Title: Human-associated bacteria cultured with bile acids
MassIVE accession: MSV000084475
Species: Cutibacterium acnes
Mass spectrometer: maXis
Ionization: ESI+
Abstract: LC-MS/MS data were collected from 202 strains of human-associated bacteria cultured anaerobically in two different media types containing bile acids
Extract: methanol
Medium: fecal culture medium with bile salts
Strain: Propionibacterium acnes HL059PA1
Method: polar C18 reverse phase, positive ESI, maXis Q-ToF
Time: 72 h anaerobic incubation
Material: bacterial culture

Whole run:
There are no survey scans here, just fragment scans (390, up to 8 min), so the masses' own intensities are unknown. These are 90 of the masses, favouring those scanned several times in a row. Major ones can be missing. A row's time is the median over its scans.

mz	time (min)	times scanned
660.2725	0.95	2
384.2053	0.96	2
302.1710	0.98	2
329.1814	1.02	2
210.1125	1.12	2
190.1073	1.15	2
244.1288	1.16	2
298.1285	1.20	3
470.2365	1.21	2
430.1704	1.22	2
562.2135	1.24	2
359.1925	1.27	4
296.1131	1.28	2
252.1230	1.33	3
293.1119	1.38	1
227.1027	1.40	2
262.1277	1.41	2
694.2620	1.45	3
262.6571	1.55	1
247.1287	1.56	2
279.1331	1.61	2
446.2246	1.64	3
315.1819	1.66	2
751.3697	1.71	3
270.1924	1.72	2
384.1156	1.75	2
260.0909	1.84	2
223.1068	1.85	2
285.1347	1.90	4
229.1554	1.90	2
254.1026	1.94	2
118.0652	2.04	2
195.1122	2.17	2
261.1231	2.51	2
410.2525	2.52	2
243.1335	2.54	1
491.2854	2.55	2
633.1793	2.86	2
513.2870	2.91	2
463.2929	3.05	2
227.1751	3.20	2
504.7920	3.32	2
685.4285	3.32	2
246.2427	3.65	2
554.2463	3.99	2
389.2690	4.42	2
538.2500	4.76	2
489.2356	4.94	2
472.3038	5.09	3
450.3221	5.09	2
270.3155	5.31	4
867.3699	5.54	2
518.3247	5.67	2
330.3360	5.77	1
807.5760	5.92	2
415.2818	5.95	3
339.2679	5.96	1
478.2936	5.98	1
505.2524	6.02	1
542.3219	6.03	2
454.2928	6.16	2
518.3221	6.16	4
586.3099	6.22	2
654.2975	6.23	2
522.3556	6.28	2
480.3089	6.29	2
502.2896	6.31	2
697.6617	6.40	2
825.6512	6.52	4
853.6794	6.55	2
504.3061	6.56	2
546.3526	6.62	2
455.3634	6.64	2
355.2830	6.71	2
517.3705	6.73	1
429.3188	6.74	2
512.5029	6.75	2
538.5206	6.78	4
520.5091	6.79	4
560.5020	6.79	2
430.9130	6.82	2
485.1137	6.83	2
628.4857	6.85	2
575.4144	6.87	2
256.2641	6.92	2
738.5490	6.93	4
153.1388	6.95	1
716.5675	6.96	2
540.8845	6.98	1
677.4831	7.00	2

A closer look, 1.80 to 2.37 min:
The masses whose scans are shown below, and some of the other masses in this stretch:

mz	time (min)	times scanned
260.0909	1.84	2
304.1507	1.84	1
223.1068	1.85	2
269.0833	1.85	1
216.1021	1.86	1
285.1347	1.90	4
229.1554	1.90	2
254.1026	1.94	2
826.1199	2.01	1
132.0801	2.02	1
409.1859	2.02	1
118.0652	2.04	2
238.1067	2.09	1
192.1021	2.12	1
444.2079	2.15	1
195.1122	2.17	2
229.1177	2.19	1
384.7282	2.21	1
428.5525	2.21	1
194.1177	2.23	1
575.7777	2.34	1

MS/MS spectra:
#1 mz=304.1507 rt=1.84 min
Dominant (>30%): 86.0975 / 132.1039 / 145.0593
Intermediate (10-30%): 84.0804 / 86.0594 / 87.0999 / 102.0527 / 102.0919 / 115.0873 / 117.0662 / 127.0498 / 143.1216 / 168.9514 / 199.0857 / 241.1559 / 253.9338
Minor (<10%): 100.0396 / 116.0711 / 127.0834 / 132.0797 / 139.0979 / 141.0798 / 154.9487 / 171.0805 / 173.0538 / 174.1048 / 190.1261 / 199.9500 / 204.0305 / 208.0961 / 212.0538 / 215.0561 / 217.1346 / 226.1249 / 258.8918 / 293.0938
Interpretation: Composition C12H22N3O6+; not identified further. This scan alone may not settle the call.

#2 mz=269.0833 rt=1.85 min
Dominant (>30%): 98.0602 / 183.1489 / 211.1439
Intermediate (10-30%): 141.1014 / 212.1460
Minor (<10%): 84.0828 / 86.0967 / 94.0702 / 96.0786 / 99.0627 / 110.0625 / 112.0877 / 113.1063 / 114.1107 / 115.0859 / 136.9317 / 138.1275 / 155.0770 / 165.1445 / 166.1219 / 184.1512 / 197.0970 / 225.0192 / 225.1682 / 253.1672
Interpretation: Unknown.

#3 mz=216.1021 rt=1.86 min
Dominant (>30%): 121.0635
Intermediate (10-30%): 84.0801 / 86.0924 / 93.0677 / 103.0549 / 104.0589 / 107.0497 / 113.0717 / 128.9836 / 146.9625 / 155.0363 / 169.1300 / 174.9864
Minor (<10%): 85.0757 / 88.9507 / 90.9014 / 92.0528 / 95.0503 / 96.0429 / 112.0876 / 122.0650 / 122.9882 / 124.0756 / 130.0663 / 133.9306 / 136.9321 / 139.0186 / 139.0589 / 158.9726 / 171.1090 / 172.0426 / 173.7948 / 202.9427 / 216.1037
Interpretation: Assigned product ions: 107.0497 C7H7O+, 103.0549 C8H7+. Best ion formula, uncertain: C13H14NO2+.

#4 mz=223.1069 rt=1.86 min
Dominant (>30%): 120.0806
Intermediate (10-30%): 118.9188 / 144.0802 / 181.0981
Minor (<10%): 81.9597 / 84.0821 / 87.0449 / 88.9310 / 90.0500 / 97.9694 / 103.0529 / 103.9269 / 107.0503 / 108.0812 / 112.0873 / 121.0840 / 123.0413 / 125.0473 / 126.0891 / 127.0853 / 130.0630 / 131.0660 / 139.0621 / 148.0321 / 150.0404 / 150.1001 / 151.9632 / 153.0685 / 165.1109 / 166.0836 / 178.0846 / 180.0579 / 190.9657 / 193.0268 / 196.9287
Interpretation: Likely formula C11H14N2O3 ([M+H]+, ion C11H15N2O3+). Likely class: Carboxylic acids and derivatives. This scan alone may not settle the call.
Possible structures for C11H14N2O3 [M+H]+ (probability):
- Glycyl-phenylalanine, NCC(=O)NC(Cc1ccccc1)C(=O)O, p=0.21
- 2-(methylcarbamoylamino)-3-phenylpropanoic acid, CNC(=O)NC(Cc1ccccc1)C(=O)O, p=0.03
- something else, p=0.76

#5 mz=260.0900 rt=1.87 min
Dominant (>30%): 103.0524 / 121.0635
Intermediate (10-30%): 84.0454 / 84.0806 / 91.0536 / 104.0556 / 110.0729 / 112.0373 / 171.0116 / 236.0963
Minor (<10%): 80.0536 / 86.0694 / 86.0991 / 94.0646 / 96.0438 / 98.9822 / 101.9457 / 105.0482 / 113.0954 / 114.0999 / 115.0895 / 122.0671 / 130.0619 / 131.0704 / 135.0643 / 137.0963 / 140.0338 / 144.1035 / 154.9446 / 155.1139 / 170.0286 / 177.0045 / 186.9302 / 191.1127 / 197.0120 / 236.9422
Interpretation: Best ion formula, uncertain: C14H14NO4+. This scan alone may not settle the call.

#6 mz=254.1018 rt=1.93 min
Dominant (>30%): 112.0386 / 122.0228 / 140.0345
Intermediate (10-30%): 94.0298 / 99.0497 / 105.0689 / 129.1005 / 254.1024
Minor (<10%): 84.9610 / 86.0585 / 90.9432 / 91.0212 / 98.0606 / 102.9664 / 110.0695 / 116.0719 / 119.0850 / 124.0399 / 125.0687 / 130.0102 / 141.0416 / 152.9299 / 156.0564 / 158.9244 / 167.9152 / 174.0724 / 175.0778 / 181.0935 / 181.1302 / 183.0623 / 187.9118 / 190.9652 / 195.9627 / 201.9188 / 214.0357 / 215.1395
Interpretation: Fragment formulas: 140.0345 C6H6NO3+, 122.0228 C6H4NO2+, 112.0386 C5H6NO2+. Best ion formula, uncertain: C12H16NO5+.

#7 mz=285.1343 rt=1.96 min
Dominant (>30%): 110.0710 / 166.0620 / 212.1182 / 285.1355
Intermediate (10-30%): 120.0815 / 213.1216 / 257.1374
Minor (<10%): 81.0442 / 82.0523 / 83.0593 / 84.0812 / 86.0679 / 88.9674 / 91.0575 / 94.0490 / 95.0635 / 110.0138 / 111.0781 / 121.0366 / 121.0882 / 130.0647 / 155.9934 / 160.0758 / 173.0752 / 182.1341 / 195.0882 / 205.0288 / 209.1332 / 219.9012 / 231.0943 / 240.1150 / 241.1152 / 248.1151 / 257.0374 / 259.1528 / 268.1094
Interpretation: Assigned ions: 212.1182 C13H14N3+, 120.0815 C8H10N+, 110.0710 C5H8N3+, 81.0442 C4H5N2+. Tentatively CYCLO(-HIS-PHE), O=C1NC(Cc2cnc[nH]2)C(=O)NC1Cc1ccccc1 or a related isomer (C15H16N4O2, [M+H]+). Likely class: Carboxylic acids and derivatives.

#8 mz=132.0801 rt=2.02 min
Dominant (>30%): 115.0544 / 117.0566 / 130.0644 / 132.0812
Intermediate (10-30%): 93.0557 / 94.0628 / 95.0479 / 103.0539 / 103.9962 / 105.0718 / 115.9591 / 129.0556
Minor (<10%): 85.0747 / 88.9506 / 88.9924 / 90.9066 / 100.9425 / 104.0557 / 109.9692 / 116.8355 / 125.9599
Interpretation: Precursor loses NH3 to 115.0544. Composition C9H10N+; not identified further. This scan alone may not settle the call.

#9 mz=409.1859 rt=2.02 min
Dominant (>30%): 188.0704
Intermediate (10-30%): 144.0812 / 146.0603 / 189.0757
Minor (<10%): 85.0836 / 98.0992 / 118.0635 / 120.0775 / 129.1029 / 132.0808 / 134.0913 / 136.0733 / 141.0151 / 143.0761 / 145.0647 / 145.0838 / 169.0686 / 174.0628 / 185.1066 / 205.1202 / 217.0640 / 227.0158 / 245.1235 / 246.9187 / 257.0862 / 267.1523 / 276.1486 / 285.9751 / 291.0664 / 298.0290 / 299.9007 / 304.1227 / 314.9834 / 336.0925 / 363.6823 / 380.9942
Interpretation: Likely formula C22H24N4O4 ([M+H]+, ion C22H25N4O4+). This scan alone may not settle the call.

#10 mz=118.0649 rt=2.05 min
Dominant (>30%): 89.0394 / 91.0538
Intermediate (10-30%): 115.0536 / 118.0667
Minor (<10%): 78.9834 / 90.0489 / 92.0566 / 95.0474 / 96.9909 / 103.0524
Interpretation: Precursor loses HCN to 91.0538. Composition C8H8N+; not identified further. This scan alone may not settle the call.

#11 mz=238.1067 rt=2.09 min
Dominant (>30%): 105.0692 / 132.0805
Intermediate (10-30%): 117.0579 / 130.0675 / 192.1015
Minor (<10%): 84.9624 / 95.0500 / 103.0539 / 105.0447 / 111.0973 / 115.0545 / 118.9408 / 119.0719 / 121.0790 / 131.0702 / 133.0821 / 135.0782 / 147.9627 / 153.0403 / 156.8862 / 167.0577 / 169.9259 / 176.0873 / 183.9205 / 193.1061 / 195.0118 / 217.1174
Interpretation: Precursor loses CH2O2 to 192.1015. Assigned ions: 192.1015 C11H14NO2+, 132.0805 C9H10N+, 105.0692 C8H9+. Tentatively 2-[(2-methoxyacetyl)amino]-3-phenylpropanoic acid, COCC(=O)NC(Cc1ccccc1)C(=O)O or a related isomer (C12H15NO4, [M+H]+).
Possible structures for C12H15NO4 [M+H]+ (probability):
- 2-[(2-methoxyacetyl)amino]-3-phenylpropanoic acid, COCC(=O)NC(Cc1ccccc1)C(=O)O, p=0.34
- N-lactoyl-phenylalanine, CC(O)C(=O)NC(Cc1ccccc1)C(=O)O, p=0.05
- something else, p=0.61

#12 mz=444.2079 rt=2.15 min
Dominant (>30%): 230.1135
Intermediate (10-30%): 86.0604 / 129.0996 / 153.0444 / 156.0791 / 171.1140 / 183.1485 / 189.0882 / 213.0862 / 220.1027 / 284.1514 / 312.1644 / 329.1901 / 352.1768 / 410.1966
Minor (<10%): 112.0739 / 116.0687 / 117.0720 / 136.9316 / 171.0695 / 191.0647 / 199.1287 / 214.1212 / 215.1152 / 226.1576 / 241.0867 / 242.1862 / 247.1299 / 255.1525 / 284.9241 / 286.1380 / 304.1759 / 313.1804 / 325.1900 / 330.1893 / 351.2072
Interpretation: Precursor loses C5H8O4 to 312.1644. By mass alone: 86.0604 C4H8NO+.

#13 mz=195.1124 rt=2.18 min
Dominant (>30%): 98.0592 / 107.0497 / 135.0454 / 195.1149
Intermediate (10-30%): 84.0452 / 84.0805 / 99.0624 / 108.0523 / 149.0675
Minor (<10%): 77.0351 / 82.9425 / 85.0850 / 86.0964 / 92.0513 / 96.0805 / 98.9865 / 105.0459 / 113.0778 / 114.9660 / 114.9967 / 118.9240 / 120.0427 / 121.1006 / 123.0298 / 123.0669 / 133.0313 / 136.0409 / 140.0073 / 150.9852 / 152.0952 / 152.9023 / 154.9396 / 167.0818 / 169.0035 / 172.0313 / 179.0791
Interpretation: The ion at 98.0592 would be the monomer if this is a proton-bound dimer. By mass alone: 121.1006 C9H13+, 107.0497 C7H7O+, 86.0964 C5H12N+, 84.0805 C5H10N+, 84.0452 C4H6NO+.

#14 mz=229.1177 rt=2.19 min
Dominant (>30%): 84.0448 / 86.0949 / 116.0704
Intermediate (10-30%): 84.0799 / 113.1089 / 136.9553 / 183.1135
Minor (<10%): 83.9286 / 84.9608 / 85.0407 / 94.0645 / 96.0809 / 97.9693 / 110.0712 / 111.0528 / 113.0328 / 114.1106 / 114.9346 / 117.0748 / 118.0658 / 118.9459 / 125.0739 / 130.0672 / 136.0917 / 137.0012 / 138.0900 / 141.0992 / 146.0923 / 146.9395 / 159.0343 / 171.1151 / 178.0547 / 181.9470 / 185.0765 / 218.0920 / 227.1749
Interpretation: Composition C10H17N2O4+; not identified further. This scan alone may not settle the call.

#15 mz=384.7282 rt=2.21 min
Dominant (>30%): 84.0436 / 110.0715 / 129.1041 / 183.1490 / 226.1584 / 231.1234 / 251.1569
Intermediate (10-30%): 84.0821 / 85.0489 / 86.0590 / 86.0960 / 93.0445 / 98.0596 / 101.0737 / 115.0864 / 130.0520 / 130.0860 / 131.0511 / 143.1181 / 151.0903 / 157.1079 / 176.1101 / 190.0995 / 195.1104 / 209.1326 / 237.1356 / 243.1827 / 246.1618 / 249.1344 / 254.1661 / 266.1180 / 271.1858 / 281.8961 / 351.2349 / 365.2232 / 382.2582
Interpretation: By mass alone: 143.1181 C7H15N2O+, 115.0864 C5H11N2O+, 93.0445 C5H5N2+, 86.0960 C5H12N+, 84.0436 C4H6NO+.

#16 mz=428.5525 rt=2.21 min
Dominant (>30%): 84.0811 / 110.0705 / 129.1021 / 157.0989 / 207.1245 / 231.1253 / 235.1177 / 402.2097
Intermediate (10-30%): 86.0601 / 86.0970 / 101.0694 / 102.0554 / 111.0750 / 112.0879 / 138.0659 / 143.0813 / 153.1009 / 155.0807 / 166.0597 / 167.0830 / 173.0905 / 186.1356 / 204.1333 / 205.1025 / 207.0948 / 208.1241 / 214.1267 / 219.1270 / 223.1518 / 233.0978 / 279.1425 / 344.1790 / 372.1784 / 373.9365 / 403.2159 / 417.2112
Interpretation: By mass alone: 143.0813 C6H11N2O2+, 110.0705 C5H8N3+, 102.0554 C4H8NO2+, 86.0970 C5H12N+, 84.0811 C5H10N+.

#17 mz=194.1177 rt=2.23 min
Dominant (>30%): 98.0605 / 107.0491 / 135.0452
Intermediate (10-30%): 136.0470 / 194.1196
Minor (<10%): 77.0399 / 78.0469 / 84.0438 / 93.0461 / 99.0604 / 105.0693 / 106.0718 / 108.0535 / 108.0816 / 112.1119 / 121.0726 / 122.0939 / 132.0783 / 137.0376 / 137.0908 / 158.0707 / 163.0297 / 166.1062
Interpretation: Precursor loses C3H9N to 135.0452. Composition C11H16NO2+; not identified further. This scan alone may not settle the call.

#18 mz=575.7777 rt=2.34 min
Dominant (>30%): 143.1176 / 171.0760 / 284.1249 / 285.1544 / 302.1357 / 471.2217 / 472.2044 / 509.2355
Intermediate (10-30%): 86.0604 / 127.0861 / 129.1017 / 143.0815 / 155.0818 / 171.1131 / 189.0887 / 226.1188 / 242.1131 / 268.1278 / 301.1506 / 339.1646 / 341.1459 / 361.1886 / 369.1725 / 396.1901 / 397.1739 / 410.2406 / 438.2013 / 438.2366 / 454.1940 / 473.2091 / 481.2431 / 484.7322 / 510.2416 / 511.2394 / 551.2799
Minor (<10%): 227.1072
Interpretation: By mass alone: 171.0760 C7H11N2O3+, 143.0815 C6H11N2O2+, 86.0604 C4H8NO+.

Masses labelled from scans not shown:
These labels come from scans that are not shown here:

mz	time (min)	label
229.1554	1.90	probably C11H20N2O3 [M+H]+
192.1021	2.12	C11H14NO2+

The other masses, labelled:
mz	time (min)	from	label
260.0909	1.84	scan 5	tentatively C14H14NO4+
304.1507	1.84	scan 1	probably C12H22N3O6+
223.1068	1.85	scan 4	probably C11H14N2O3 [M+H]+
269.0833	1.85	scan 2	unlabelled
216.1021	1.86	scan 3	tentatively C13H14NO2+
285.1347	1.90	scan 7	tentatively CYCLO(-HIS-PHE) or an isomer, C15H16N4O2 [M+H]+
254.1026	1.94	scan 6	tentatively C12H16NO5+
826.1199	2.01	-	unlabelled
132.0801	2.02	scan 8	probably C9H10N+
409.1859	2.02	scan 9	probably C22H24N4O4 [M+H]+
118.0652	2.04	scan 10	probably C8H8N+
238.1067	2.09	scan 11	tentatively 2-[(2-methoxyacetyl)amino]-3-phenylpropanoic acid or an isomer, C12H15NO4 [M+H]+
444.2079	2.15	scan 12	unlabelled
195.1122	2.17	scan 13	unlabelled
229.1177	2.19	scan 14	probably C10H17N2O4+
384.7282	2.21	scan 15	unlabelled
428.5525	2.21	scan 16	unlabelled
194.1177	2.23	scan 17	probably C11H16NO2+
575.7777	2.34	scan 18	unlabelled